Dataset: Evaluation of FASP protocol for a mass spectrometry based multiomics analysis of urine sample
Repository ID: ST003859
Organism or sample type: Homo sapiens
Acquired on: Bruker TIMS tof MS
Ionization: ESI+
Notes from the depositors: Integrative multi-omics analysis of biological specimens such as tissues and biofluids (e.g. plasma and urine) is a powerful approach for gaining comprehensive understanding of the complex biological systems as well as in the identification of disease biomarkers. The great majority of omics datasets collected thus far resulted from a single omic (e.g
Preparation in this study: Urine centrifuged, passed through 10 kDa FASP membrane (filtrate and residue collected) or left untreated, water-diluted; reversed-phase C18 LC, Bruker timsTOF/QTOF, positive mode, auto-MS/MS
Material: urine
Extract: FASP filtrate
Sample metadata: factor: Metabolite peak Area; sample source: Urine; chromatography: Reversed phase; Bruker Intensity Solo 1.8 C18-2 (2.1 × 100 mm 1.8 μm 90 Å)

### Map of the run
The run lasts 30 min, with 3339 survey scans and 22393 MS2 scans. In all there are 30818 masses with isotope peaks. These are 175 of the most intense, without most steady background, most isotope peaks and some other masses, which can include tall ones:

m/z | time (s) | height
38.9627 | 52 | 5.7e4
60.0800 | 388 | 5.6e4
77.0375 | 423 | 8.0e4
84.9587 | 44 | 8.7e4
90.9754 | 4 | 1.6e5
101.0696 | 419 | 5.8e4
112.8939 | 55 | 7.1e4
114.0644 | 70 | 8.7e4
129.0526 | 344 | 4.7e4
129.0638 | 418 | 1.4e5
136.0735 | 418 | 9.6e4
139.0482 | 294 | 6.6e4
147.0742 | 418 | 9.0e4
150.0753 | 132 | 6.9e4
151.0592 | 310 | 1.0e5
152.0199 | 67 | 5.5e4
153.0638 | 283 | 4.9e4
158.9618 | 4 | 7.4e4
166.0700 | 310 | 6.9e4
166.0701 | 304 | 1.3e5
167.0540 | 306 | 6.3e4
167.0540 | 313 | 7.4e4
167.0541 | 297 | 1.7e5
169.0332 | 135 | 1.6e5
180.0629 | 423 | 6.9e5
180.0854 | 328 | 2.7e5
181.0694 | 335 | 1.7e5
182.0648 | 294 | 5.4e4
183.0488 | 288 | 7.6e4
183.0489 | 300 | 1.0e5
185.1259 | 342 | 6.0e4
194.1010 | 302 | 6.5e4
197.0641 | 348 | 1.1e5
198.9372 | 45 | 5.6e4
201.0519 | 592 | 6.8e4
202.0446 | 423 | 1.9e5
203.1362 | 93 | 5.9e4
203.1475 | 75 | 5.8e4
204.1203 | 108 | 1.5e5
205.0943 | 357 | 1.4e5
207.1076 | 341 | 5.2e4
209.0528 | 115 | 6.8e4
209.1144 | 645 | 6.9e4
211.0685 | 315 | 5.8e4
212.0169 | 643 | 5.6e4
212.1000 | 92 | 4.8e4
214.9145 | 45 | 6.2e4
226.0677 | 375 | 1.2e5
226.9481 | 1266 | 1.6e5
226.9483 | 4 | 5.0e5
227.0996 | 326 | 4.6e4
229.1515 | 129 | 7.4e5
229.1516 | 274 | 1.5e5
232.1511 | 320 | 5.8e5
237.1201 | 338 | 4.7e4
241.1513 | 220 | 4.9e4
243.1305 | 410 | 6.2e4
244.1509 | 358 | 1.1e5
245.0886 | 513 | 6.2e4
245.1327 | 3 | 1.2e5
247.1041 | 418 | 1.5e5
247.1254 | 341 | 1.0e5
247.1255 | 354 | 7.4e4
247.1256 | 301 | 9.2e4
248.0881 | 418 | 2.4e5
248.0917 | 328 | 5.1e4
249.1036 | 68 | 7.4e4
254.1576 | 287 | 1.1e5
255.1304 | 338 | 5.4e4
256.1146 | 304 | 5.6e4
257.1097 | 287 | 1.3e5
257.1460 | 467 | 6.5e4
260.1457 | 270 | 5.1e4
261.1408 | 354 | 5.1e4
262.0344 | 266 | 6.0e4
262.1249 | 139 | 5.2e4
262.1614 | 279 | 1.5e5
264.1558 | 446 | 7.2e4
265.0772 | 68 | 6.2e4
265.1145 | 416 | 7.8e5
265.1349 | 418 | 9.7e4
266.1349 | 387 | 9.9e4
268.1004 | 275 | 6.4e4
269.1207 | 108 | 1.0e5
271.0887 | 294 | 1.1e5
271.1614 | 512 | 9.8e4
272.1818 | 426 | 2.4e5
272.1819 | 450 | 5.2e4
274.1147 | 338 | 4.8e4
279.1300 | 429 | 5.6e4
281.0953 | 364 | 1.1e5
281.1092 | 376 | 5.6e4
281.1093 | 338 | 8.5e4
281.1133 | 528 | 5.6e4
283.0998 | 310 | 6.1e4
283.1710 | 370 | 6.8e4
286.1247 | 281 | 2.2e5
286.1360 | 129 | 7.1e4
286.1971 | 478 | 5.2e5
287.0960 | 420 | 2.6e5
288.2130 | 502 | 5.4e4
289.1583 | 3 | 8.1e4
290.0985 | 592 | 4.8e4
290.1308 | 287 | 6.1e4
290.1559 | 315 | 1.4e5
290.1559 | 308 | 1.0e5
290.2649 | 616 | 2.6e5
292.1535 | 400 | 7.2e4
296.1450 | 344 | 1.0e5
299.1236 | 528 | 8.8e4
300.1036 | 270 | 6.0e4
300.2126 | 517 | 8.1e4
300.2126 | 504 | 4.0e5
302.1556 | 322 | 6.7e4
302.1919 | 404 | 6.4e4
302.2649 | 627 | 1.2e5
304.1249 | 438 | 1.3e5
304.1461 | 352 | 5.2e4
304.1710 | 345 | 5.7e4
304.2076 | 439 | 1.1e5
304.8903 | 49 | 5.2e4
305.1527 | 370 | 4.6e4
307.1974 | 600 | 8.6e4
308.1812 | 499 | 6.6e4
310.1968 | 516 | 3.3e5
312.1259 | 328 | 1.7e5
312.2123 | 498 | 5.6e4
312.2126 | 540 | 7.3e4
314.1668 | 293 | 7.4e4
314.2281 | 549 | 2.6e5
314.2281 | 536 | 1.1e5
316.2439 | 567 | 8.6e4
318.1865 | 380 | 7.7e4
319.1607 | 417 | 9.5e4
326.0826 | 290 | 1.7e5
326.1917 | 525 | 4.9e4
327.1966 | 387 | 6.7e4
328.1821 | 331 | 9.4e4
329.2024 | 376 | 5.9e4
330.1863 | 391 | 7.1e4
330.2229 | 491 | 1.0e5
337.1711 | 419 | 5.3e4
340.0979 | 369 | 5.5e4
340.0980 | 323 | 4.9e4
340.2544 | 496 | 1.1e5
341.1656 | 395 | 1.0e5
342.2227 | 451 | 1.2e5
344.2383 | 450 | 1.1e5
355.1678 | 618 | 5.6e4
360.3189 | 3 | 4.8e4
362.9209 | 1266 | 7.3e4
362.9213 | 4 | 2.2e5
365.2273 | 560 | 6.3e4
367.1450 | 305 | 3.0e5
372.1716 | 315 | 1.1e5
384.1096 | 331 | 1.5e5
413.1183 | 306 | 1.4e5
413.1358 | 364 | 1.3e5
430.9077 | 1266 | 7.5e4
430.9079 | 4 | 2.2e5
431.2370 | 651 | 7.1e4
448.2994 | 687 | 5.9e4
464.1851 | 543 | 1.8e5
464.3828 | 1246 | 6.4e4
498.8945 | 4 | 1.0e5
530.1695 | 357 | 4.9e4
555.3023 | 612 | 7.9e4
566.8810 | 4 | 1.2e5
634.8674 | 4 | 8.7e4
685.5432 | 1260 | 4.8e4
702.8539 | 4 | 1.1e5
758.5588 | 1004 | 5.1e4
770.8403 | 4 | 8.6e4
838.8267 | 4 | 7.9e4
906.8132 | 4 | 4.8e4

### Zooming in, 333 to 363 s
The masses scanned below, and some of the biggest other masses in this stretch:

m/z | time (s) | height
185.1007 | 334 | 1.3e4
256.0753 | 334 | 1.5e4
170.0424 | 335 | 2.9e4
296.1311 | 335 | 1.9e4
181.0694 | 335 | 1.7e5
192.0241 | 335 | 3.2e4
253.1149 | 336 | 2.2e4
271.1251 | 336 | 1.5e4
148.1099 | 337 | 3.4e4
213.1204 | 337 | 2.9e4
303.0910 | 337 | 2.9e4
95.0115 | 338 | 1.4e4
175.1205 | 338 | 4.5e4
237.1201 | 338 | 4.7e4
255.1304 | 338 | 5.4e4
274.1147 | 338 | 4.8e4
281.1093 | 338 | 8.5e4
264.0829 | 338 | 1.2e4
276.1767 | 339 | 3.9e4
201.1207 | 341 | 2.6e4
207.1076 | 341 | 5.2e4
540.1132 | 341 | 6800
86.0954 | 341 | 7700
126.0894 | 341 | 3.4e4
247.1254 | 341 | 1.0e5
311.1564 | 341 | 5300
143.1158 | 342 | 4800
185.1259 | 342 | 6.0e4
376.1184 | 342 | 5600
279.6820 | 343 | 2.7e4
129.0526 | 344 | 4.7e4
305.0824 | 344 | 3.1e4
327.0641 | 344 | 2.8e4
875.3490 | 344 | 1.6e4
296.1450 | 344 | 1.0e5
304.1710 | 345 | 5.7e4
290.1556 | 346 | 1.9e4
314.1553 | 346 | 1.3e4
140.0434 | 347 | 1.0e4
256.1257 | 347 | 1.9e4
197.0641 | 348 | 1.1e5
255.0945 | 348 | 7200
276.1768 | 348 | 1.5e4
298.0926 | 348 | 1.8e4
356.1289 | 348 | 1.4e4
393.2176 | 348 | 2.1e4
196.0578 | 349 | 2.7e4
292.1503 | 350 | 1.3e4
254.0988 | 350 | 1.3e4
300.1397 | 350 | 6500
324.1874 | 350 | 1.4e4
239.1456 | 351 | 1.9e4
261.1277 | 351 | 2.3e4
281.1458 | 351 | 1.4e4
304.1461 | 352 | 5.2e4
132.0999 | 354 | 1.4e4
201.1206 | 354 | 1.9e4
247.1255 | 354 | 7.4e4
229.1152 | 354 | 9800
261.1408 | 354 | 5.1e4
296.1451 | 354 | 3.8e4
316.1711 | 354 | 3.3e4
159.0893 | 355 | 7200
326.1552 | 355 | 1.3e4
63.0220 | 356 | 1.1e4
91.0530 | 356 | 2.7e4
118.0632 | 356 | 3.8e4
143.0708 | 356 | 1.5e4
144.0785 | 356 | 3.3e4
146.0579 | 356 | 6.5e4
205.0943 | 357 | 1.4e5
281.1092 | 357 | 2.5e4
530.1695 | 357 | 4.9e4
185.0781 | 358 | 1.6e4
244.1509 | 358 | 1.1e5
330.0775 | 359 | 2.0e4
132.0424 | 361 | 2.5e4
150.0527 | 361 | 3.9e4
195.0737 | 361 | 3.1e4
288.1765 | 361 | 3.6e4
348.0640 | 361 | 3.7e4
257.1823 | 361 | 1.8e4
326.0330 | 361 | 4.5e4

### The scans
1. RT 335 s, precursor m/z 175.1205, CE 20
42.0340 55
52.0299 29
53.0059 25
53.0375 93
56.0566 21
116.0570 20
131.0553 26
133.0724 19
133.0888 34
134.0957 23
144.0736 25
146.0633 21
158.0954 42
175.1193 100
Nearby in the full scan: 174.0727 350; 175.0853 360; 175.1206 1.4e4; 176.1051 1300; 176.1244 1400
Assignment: Mass differences fit NH3 to 158.0954. Ranked ion formulas (unconfirmed): C11H15N2+ 0.79. If right, neutral C11H14N2, [M+H]+. Under C11H15N2+: assigned product ions: 158.0954 C11H12N+, 134.0957 C9H12N+, 53.0375 C4H5+, 42.0340 C2H4N+. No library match.

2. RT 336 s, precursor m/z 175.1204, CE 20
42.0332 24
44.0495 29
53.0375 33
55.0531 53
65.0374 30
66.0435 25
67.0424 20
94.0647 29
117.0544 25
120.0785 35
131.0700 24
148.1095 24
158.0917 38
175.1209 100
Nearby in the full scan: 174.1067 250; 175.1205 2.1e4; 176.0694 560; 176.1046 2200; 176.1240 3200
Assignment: Tentative composition C11H15N2+. May be an in-source fragment.
Peak assignments: 175.1209 precursor; 148.1095 C10H14N+ (HCN lost); 120.0785 C8H10N+ (C3H5N lost); 94.0647 C6H8N+ (C5H7N lost); 65.0374 C5H5+; 55.0531 C4H7+; 53.0375 C4H5+; 44.0495 C2H6N+; 42.0332 C2H4N+

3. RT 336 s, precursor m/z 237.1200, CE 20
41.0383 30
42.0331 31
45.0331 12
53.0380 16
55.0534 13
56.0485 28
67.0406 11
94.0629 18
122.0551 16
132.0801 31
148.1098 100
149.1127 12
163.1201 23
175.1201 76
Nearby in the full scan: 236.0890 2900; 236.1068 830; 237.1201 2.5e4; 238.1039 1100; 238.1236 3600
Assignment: Composition C12H17N2O3+; not identified further. This scan alone may not settle the call.
Peak assignments: 148.1098 C10H14N+ (C2H3NO3 lost); 132.0801 C9H10N+; 94.0629 C6H8N+; 56.0485 C3H6N+; 55.0534 C4H7+; 53.0380 C4H5+; 45.0331 C2H5O+; 42.0331 C2H4N+; 41.0383 C3H5+
Candidates for C12H18N2O4 [M+H-H2O]+, with the chance of each: pyrraline, NC(CCCCn1c(C=O)ccc1CO)C(=O)O (20%); none of these (80%)

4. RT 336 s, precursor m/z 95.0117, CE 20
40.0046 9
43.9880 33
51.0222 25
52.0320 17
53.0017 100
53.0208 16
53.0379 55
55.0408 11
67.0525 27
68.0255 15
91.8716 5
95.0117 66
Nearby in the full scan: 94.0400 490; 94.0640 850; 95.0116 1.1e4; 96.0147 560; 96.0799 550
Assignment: Tentative composition C5H3O2+.
Peak assignments: 95.0117 precursor; 53.0017 C3HO+ (C2H2O lost); 51.0222 C4H3+ (CO2 lost)
Candidates for C5H6O4 [M+H-2H2O]+, with the chance of each: Monomethyl fumarate, COC(=O)C=CC(=O)O (18%); none of these (82%)

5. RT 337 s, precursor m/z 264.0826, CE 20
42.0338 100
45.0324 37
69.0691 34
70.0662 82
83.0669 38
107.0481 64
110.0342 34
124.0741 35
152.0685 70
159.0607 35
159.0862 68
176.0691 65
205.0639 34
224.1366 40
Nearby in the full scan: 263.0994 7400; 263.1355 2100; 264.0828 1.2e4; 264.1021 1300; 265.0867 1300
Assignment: Tentative composition C13H14NO5+. This ion alone may not settle the call.
Peak assignments: 176.0691 C10H10NO2+ (C3H4O3 lost); 152.0685 C8H10NO2+; 124.0741 C7H10NO+; 107.0481 C7H7O+; 70.0662 C4H8N+; 69.0691 C5H9+; 45.0324 C2H5O+; 42.0338 C2H4N+

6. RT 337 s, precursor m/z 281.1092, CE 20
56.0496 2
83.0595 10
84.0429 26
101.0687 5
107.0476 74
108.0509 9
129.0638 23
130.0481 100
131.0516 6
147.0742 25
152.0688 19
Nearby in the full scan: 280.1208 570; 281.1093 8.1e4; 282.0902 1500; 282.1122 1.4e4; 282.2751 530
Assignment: Likely formula C13H16N2O5 ([M+H]+, ion C13H17N2O5+). Likely class: Carboxylic acids and derivatives.
Peak assignments: 152.0688 C8H10NO2+; 147.0742 C5H11N2O3+; 130.0481 C5H8NO3+; 129.0638 C5H9N2O2+; 107.0476 C7H7O+; 101.0687 C4H9N2O+; 84.0429 C4H6NO+; 83.0595 C4H7N2+
Candidates for C13H16N2O5 [M+H]+, with the chance of each: NC(=O)CCC(NC(=O)Cc1ccc(O)cc1)C(=O)O (in silico) (21%); 3-hydroxyphenylacetoylglutamine, NC(=O)CCC(NC(=O)Cc1cccc(O)c1)C(=O)O (8%); none of these (71%)

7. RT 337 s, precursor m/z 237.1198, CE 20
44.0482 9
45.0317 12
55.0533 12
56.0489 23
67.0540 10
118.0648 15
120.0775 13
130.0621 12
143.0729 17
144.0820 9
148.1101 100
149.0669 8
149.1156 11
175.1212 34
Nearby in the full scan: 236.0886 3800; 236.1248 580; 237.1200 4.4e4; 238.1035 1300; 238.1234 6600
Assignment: Composition C12H17N2O3+; not identified further. This scan alone may not settle the call.
Peak assignments: 175.1212 C11H15N2+ (CH2O3 lost); 148.1101 C10H14N+ (C2H3NO3 lost); 118.0648 C8H8N+; 67.0540 C5H7+; 56.0489 C3H6N+; 55.0533 C4H7+; 45.0317 C2H5O+; 44.0482 C2H6N+
Candidates for C12H18N2O4 [M+H-H2O]+, with the chance of each: pyrraline, NC(CCCCn1c(C=O)ccc1CO)C(=O)O (23%); none of these (77%)

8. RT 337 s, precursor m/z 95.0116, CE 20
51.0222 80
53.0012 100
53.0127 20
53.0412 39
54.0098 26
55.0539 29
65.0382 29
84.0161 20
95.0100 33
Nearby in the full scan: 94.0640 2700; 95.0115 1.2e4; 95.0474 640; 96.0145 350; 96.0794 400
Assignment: Tentative composition C5H3O2+.
Peak assignments: 53.0012 C3HO+ (C2H2O lost); 51.0222 C4H3+ (CO2 lost)
Candidates for C5H6O4 [M+H-2H2O]+, with the chance of each: Monomethyl fumarate, COC(=O)C=CC(=O)O (21%); none of these (79%)

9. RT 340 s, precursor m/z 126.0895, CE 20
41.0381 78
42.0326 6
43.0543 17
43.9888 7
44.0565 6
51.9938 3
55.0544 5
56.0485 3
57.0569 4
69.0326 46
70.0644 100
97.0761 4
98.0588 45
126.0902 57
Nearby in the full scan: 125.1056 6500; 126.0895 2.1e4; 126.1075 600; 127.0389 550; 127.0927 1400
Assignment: Composition C7H12NO+; not identified further. May be an in-source fragment.
Peak assignments: 126.0902 precursor; 98.0588 C5H8NO+ (C2H4 lost); 70.0644 C4H8N+ (C3H4O lost); 69.0326 C4H5O+ (C3H7N lost); 55.0544 C4H7+ (C3H5NO lost); 43.0543 C3H7+ (C4H5NO lost); 42.0326 C2H4N+ (C5H8O lost); 41.0381 C3H5+ (C4H7NO lost)

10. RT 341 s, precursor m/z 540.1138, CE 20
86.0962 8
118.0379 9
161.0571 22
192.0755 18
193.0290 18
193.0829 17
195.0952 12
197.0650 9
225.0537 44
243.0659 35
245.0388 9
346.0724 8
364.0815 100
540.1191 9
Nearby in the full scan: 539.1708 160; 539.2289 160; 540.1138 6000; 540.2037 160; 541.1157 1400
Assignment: Mass differences fit C6H8O6 to 364.0815. Fragments with one fitting formula: 86.0962 C5H12N+. No confident formula. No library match.

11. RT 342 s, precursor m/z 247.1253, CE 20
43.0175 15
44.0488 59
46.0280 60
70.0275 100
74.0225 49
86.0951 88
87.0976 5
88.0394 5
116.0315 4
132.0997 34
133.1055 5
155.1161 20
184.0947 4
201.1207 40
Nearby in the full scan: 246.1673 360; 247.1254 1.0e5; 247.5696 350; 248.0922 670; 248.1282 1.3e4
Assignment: Likely formula C10H18N2O5 ([M+H]+, ion C10H19N2O5+).
Peak assignments: 201.1207 C9H17N2O3+ (CH2O2 lost); 184.0947 C9H14NO3+ (CH5NO2 lost); 155.1161 C8H15N2O+ (C2H4O4 lost); 132.0997 C6H14NO2+; 88.0394 C3H6NO2+; 86.0951 C5H12N+; 74.0225 C2H4NO2+; 70.0275 C3H4NO+; 46.0280 CH4NO+; 44.0488 C2H6N+; 43.0175 C2H3O+
Candidates for C10H18N2O5 [M+H]+, with the chance of each: beta-Aspartylleucine, CC(C)CC(NC(=O)CC(N)C(=O)O)C(=O)O (35%); none of these (65%)

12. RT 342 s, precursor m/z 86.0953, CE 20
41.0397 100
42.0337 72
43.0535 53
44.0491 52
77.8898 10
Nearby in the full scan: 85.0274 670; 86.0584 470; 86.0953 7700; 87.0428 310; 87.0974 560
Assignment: Composition C5H12N+; not identified further. May be an in-source fragment.
Peak assignments: 44.0491 C2H6N+ (C3H6 lost); 43.0535 C3H7+ (C2H5N lost); 42.0337 C2H4N+ (C3H8 lost); 41.0397 C3H5+ (C2H7N lost)

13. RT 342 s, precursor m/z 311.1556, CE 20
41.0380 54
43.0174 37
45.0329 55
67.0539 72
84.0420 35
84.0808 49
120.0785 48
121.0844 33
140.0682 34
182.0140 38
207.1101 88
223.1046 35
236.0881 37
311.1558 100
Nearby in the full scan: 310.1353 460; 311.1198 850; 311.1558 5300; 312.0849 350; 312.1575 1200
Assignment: Fragments with one fitting formula: 121.0844 C5H13O3+, 84.0808 C5H10N+, 45.0329 C2H5O+, 43.0174 C2H3O+, 41.0380 C3H5+. No confident formula. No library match.

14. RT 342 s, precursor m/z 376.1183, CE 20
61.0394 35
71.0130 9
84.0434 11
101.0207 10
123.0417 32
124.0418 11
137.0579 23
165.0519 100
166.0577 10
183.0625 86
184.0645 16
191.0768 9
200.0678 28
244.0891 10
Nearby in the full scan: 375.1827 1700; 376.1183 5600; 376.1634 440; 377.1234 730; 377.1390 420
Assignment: Tentative composition C15H22NO10+. This spectrum alone may not be enough to confirm it.
Peak assignments: 200.0678 C12H10NO2+; 183.0625 C9H11O4+; 165.0519 C9H9O3+; 137.0579 C8H9O2+; 123.0417 C7H7O2+; 71.0130 C3H3O2+

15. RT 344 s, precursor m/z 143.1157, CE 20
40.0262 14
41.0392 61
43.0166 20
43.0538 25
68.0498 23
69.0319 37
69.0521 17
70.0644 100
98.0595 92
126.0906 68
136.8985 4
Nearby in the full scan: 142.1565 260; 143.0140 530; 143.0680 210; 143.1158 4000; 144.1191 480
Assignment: Composition C7H15N2O+; not identified further.
Peak assignments: 126.0906 C7H12NO+ (NH3 lost); 98.0595 C5H8NO+ (C2H7N lost); 70.0644 C4H8N+ (C3H7NO lost); 69.0319 C4H5O+ (C3H10N2 lost); 68.0498 C4H6N+ (C3H9NO lost); 43.0538 C3H7+; 43.0166 C2H3O+; 41.0392 C3H5+

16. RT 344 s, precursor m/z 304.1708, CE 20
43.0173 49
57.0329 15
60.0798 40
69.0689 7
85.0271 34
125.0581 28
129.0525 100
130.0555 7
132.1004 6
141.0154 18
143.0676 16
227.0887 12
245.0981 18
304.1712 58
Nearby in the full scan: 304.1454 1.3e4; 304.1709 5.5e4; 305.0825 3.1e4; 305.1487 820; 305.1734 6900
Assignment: Tentatively the lipid CAR 7:1;O2 (C14H25NO6, [M+H]+).
Peak assignments: 304.1712 precursor; 245.0981 C11H17O6+ (C3H9N lost); 227.0887 C11H15O5+; 132.1004 C6H14NO2+; 129.0525 C6H9O3+; 125.0581 C7H9O2+; 85.0271 C4H5O2+; 69.0689 C5H9+; 60.0798 C3H10N+; 57.0329 C3H5O+; 43.0173 C2H3O+

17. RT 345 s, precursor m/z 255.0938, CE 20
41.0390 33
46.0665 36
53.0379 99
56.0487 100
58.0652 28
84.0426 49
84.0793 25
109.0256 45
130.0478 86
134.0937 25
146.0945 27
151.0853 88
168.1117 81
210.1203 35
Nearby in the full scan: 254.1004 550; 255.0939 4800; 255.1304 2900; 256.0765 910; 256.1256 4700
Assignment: Fragments with one fitting formula: 84.0793 C5H10N+, 58.0652 C3H8N+, 56.0487 C3H6N+, 46.0665 C2H8N+, 41.0390 C3H5+. Ranked ion formulas (unconfirmed): C11H15N2O5+ 0.12. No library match.

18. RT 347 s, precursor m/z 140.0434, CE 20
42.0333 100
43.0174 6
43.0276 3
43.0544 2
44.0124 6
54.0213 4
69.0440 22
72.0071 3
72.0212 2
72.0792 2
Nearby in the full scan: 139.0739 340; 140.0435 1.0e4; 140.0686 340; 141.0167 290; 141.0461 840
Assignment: Composition C5H6N3O2+; not identified further. May be an in-source fragment.
Peak assignments: 69.0440 C3H5N2+ (C2HNO2 lost); 44.0124 CH2NO+ (C4H4N2O lost); 43.0174 C2H3O+ (C3H3N3O lost); 42.0333 C2H4N+ (C3H2N2O2 lost)

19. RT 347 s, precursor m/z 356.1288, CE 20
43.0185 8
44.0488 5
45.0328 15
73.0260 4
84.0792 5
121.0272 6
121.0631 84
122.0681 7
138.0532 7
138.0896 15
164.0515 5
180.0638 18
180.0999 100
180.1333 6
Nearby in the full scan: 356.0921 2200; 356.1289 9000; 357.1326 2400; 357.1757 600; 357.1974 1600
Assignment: Tentative composition C16H22NO8+. This scan alone may not settle the call.
Peak assignments: 180.0999 C10H14NO2+; 180.0638 C9H10NO3+; 138.0896 C8H12NO+; 138.0532 C7H8NO2+; 121.0631 C8H9O+; 121.0272 C7H5O2+; 84.0792 C5H10N+; 45.0328 C2H5O+; 44.0488 C2H6N+; 43.0185 C2H3O+

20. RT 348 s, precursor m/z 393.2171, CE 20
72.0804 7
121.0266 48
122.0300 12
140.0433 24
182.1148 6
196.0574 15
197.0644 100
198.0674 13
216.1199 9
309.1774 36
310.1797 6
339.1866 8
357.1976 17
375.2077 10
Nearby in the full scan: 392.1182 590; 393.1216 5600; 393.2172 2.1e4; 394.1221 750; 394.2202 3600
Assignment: Mass differences fit 2 H2O to 357.1976. Fragments with one fitting formula: 72.0804 C4H10N+. No confident formula. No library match.

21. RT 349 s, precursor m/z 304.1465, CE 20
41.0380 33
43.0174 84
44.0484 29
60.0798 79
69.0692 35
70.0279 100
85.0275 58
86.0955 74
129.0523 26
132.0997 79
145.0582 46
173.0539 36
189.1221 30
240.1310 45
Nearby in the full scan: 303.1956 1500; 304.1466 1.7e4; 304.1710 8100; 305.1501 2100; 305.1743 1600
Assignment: Likely formula C12H21N3O6 ([M+H]+, ion C12H22N3O6+).
Peak assignments: 189.1221 C8H17N2O3+; 173.0539 C6H9N2O4+; 145.0582 C5H9N2O3+; 132.0997 C6H14NO2+; 86.0955 C5H12N+; 85.0275 C4H5O2+; 70.0279 C3H4NO+; 69.0692 C5H9+; 60.0798 C3H10N+; 44.0484 C2H6N+; 43.0174 C2H3O+; 41.0380 C3H5+

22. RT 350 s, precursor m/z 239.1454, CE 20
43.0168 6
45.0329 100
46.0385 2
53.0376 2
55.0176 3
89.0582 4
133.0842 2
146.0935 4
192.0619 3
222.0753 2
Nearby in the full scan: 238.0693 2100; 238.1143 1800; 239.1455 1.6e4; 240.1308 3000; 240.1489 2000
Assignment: Likely formula C10H22O6 ([M+H]+, ion C10H23O6+).
Peak assignments: 89.0582 C4H9O2+; 45.0329 C2H5O+; 43.0168 C2H3O+
Candidates for C10H22O6 [M+H]+, with the chance of each: pentaethylene glycol, OCCOCCOCCOCCOCCO (25%); none of these (75%)

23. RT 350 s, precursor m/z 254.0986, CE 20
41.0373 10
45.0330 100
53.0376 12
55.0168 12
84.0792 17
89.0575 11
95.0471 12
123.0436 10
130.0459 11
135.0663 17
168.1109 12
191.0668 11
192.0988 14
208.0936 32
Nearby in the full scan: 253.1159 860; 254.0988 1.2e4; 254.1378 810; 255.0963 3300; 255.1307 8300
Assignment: Likely formula C12H15NO5 ([M+H]+, ion C12H16NO5+). Likely class: Carboxylic acids and derivatives.
Peak assignments: 208.0936 C11H14NO3+ (CH2O2 lost); 123.0436 C7H7O2+; 95.0471 C6H7O+; 89.0575 C4H9O2+; 84.0792 C5H10N+; 55.0168 C3H3O+; 53.0376 C4H5+; 45.0330 C2H5O+; 41.0373 C3H5+

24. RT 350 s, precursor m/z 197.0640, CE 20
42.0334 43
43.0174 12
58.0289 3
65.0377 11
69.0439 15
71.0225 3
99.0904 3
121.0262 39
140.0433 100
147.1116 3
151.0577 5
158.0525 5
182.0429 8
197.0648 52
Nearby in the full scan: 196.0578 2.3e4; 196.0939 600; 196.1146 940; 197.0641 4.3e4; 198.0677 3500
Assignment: Composition C9H10NO4+; not identified further. The selected precursor is its M+1 isotope peak.

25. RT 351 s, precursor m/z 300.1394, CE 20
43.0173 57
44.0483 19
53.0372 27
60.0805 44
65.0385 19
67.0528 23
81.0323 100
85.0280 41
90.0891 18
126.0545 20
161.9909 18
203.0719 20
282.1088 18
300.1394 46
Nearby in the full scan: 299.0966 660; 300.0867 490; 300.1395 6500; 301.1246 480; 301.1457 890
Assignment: Fragments with one fitting formula: 90.0891 C4H12NO+, 60.0805 C3H10N+, 44.0483 C2H6N+, 43.0173 C2H3O+. Ranked ion formulas (unconfirmed): C14H22NO6+ 0.16. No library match.

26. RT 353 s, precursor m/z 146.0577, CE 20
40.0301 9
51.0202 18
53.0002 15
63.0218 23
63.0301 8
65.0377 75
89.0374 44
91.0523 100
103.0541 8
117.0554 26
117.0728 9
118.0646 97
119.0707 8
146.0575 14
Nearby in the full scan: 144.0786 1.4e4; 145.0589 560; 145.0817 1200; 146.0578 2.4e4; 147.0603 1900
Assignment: Composition C9H8NO+; not identified further. May be an in-source fragment.
Peak assignments: 146.0575 precursor; 118.0646 C8H8N+ (CO lost); 103.0541 C8H7+ (HNCO lost); 91.0523 C7H7+ (C2HNO lost); 89.0374 C7H5+ (C2H3NO lost); 65.0377 C5H5+ (C4H3NO lost); 63.0218 C5H3+ (C4H5NO lost); 53.0002 C3HO+ (C6H7N lost)

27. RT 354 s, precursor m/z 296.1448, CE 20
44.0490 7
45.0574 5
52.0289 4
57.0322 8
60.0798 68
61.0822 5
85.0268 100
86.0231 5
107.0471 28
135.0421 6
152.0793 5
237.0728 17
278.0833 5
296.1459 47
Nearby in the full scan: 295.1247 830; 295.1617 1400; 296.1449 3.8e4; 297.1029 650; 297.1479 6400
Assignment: Composition C15H22NO5+; not identified further. Likely class: Fatty Acyls.
Peak assignments: 296.1459 precursor; 237.0728 C12H13O5+ (C3H9N lost); 135.0421 C8H7O2+; 107.0471 C7H7O+; 86.0231 C3H4NO2+; 85.0268 C4H5O2+; 60.0798 C3H10N+; 57.0322 C3H5O+; 44.0490 C2H6N+
Candidates for C15H21NO5 [M+H]+, with the chance of each: 4-hydroxyphenylacetoylcarnitine, C[N+](C)(C)CC(CC(=O)[O-])OC(=O)Cc1ccc(O)cc1 (28%); C[N+](C)(C)CC(CC(=O)[O-])OC(=O)Cc1cccc(O)c1 (in silico) (3%); none of these (69%)

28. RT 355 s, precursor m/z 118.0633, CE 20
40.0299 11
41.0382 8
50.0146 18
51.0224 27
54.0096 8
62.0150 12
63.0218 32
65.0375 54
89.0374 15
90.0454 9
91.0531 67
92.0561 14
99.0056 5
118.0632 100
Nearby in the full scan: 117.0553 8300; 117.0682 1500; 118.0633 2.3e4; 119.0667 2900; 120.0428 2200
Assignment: Appears at about the same time as scan 26, which has this ion among its fragments, so it may be a piece broken off in the ion source. From this scan alone: Composition C8H8N+; not identified further. Likely class: Indoles and derivatives. May be an in-source fragment.
Peak assignments: 118.0632 precursor; 91.0531 C7H7+ (HCN lost); 89.0374 C7H5+ (CH3N lost); 65.0375 C5H5+ (C3H3N lost); 63.0218 C5H3+ (C3H5N lost); 51.0224 C4H3+ (C4H5N lost); 41.0382 C3H5+ (C5H3N lost)

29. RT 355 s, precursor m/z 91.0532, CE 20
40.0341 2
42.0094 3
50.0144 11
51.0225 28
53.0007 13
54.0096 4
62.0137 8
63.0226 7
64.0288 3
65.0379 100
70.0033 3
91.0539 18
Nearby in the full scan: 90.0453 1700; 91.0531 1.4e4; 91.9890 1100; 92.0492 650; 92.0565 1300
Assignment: Comes out with scan 26, which has this ion among its fragments, so it may be a piece formed before the scan. Going by this scan only: Composition C7H7+; not identified further. May be an in-source fragment.
Peak assignments: 91.0539 precursor; 65.0379 C5H5+ (C2H2 lost); 63.0226 C5H3+ (C2H4 lost); 51.0225 C4H3+ (C3H4 lost)

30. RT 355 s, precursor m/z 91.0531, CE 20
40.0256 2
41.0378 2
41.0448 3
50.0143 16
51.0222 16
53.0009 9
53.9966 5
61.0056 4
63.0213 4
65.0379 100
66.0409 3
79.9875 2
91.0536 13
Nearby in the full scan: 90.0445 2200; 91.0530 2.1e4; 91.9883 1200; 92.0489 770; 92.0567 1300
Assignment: Comes out with scan 26, which has this ion among its fragments, so it may be a piece formed before the scan. Going by this scan only: Composition C7H7+; not identified further.
Peak assignments: 91.0536 precursor; 65.0379 C5H5+ (C2H2 lost); 63.0213 C5H3+ (C2H4 lost); 51.0222 C4H3+ (C3H4 lost)

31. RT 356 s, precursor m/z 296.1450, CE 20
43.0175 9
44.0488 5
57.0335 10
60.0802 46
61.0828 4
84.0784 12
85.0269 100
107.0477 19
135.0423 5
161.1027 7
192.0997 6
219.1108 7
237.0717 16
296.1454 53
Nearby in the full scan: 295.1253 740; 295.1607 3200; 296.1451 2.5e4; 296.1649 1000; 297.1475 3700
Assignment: Composition C15H22NO5+; not identified further. Likely class: Fatty Acyls.
Peak assignments: 296.1454 precursor; 237.0717 C12H13O5+ (C3H9N lost); 192.0997 C11H14NO2+; 135.0423 C8H7O2+; 107.0477 C7H7O+; 85.0269 C4H5O2+; 60.0802 C3H10N+; 57.0335 C3H5O+; 44.0488 C2H6N+; 43.0175 C2H3O+
Candidates for C15H21NO5 [M+H]+, with the chance of each: 4-hydroxyphenylacetoylcarnitine, C[N+](C)(C)CC(CC(=O)[O-])OC(=O)Cc1ccc(O)cc1 (27%); C[N+](C)(C)CC(CC(=O)[O-])OC(=O)Cc1cccc(O)c1 (in silico) (3%); none of these (70%)

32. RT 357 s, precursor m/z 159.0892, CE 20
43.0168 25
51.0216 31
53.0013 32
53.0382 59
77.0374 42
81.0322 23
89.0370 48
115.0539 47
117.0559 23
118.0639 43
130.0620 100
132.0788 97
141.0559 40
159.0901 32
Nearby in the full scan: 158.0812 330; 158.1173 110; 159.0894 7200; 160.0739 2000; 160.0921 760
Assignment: Tentative composition C10H11N2+.
Peak assignments: 159.0901 precursor; 132.0788 C9H10N+ (HCN lost); 118.0639 C8H8N+ (C2H3N lost); 115.0539 C9H7+ (CH4N2 lost); 89.0370 C7H5+ (C3H6N2 lost); 77.0374 C6H5+ (C4H6N2 lost); 53.0382 C4H5+; 51.0216 C4H3+

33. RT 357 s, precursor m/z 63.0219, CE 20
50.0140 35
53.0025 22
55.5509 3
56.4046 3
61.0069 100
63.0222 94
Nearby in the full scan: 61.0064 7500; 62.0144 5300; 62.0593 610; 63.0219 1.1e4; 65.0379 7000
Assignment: Comes out with scan 26, whose fragments include this mass, so it may be a piece broken off in the ion source. Without that clue: Composition C5H3+; not identified further. May be an in-source fragment.

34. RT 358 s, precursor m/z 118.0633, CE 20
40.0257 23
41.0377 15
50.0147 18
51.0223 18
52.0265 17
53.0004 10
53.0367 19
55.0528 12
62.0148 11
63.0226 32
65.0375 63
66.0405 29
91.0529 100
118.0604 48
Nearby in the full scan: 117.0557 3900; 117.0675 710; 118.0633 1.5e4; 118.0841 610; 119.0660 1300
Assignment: Comes out with scan 26, whose fragments include this mass, so it may be a piece formed before the scan. From this scan alone: Composition C8H8N+; not identified further. May be an in-source fragment.
Peak assignments: 91.0529 C7H7+ (HCN lost); 65.0375 C5H5+ (C3H3N lost); 63.0226 C5H3+ (C3H5N lost); 53.0367 C4H5+ (C4H3N lost); 51.0223 C4H3+ (C4H5N lost); 41.0377 C3H5+ (C5H3N lost)

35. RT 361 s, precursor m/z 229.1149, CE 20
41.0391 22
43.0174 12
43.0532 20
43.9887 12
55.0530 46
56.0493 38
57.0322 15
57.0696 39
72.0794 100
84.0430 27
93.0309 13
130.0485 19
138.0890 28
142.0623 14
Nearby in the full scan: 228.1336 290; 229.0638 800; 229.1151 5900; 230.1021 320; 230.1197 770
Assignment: Tentative composition C10H17N2O4+. This scan alone may not settle the call.
Peak assignments: 138.0890 C8H12NO+ (C2H5NO3 lost); 130.0485 C5H8NO3+ (C5H9NO lost); 84.0430 C4H6NO+; 72.0794 C4H10N+; 57.0696 C4H9+; 57.0322 C3H5O+; 56.0493 C3H6N+; 55.0530 C4H7+; 43.0532 C3H7+; 43.0174 C2H3O+; 41.0391 C3H5+

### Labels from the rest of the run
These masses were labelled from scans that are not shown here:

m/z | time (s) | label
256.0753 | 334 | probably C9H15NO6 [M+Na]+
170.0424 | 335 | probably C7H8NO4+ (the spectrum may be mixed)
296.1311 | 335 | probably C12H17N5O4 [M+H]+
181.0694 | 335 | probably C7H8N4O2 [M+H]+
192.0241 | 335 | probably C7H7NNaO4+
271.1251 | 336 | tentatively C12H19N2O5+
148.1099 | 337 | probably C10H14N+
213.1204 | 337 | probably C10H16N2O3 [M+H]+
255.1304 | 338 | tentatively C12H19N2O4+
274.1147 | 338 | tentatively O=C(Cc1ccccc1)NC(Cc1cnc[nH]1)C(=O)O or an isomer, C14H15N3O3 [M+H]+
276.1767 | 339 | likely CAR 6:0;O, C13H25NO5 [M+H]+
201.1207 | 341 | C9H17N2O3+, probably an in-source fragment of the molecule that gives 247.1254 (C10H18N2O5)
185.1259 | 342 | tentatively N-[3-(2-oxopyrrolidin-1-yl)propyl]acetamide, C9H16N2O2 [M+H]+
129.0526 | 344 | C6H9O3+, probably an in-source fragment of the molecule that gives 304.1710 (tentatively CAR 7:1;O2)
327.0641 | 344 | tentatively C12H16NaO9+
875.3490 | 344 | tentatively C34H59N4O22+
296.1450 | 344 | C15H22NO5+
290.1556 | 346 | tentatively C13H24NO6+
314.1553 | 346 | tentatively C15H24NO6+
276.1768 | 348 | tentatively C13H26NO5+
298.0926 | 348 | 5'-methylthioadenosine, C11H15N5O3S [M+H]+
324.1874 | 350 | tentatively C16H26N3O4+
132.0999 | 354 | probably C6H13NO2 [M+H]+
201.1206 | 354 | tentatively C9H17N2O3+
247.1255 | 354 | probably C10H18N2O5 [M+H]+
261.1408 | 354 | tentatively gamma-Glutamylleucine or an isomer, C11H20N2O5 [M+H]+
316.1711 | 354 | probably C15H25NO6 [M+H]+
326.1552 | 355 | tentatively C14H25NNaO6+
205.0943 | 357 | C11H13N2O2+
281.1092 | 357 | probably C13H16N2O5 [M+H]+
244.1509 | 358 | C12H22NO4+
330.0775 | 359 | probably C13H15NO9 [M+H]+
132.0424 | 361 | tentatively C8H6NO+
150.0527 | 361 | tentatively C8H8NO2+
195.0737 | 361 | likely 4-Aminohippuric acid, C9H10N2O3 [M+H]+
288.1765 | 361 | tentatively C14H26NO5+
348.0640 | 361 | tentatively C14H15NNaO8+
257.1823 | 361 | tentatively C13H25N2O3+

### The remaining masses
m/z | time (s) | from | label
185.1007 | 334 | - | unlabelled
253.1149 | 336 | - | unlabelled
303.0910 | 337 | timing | probably [M+Na]+ of the molecule that gives 281.1093 (C13H16N2O5)
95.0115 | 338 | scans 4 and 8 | tentatively C5H3O2+
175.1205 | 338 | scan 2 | tentatively C11H15N2+
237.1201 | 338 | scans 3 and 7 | probably C12H17N2O3+
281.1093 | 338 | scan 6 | probably C13H16N2O5 [M+H]+
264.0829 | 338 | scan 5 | tentatively C13H14NO5+
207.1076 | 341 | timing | probably [M+Na]+ of the molecule that gives 185.1259 (tentatively N-[3-(2-oxopyrrolidin-1-yl)propyl]acetamide)
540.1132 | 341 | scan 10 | unlabelled
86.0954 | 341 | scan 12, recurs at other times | C5H12N+ (perhaps background, or a peak's tail)
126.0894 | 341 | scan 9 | C7H12NO+
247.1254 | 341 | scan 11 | probably C10H18N2O5 [M+H]+
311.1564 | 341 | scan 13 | unlabelled
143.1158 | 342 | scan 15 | C7H15N2O+
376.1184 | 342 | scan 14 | tentatively C15H22NO10+
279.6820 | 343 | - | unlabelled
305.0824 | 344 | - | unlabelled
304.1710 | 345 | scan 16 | tentatively CAR 7:1;O2, C14H25NO6 [M+H]+
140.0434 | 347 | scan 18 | C5H6N3O2+
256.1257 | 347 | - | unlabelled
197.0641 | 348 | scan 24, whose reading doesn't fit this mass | unlabelled
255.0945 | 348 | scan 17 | unlabelled
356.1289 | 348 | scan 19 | tentatively C16H22NO8+
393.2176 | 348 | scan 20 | unlabelled
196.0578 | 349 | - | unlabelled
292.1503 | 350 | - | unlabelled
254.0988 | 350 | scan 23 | probably C12H15NO5 [M+H]+
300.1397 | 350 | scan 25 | unlabelled
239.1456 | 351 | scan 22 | probably C10H22O6 [M+H]+, in a PEG-type series, so probably a contaminant
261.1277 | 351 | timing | probably [M+Na]+ of the molecule that gives 239.1456 (C10H22O6), in a PEG-type series, so probably a contaminant
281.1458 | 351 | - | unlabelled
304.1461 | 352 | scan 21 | probably C12H21N3O6 [M+H]+
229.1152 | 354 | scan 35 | tentatively C10H17N2O4+
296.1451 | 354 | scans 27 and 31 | C15H22NO5+
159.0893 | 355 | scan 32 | tentatively C10H11N2+
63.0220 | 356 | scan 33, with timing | C5H3+, probably an in-source fragment of the molecule that gives 146.0579 (C9H8NO+)
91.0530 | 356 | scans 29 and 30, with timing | C7H7+, probably an in-source fragment of the molecule that gives 146.0579 (C9H8NO+)
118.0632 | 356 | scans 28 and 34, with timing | C8H8N+, probably an in-source fragment of the molecule that gives 146.0579 (C9H8NO+)
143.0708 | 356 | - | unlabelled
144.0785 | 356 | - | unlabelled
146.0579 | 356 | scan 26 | C9H8NO+
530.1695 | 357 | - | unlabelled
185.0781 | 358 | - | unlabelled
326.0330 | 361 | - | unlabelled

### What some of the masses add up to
- At 338 s, 2 masses probably come from one molecule, C13H16N2O5: 281.1093 [M+H]+ and 303.0910 [M+Na]+.
- At 341 s, 2 masses probably come from one molecule, C10H18N2O5: 247.1254 [M+H]+ and 201.1207 fragment.
- At 342 s, 2 masses probably come from one molecule, tentatively N-[3-(2-oxopyrrolidin-1-yl)propyl]acetamide (C9H16N2O2): 185.1259 [M+H]+ and 207.1076 [M+Na]+.
- At 345 s, 2 masses probably come from one molecule, tentatively CAR 7:1;O2 (C14H25NO6): 304.1710 [M+H]+ and 129.0526 fragment.
- At 351 s, 2 masses probably come from one molecule, C10H22O6, in a PEG-type series, so probably a contaminant: 239.1456 [M+H]+ and 261.1277 [M+Na]+.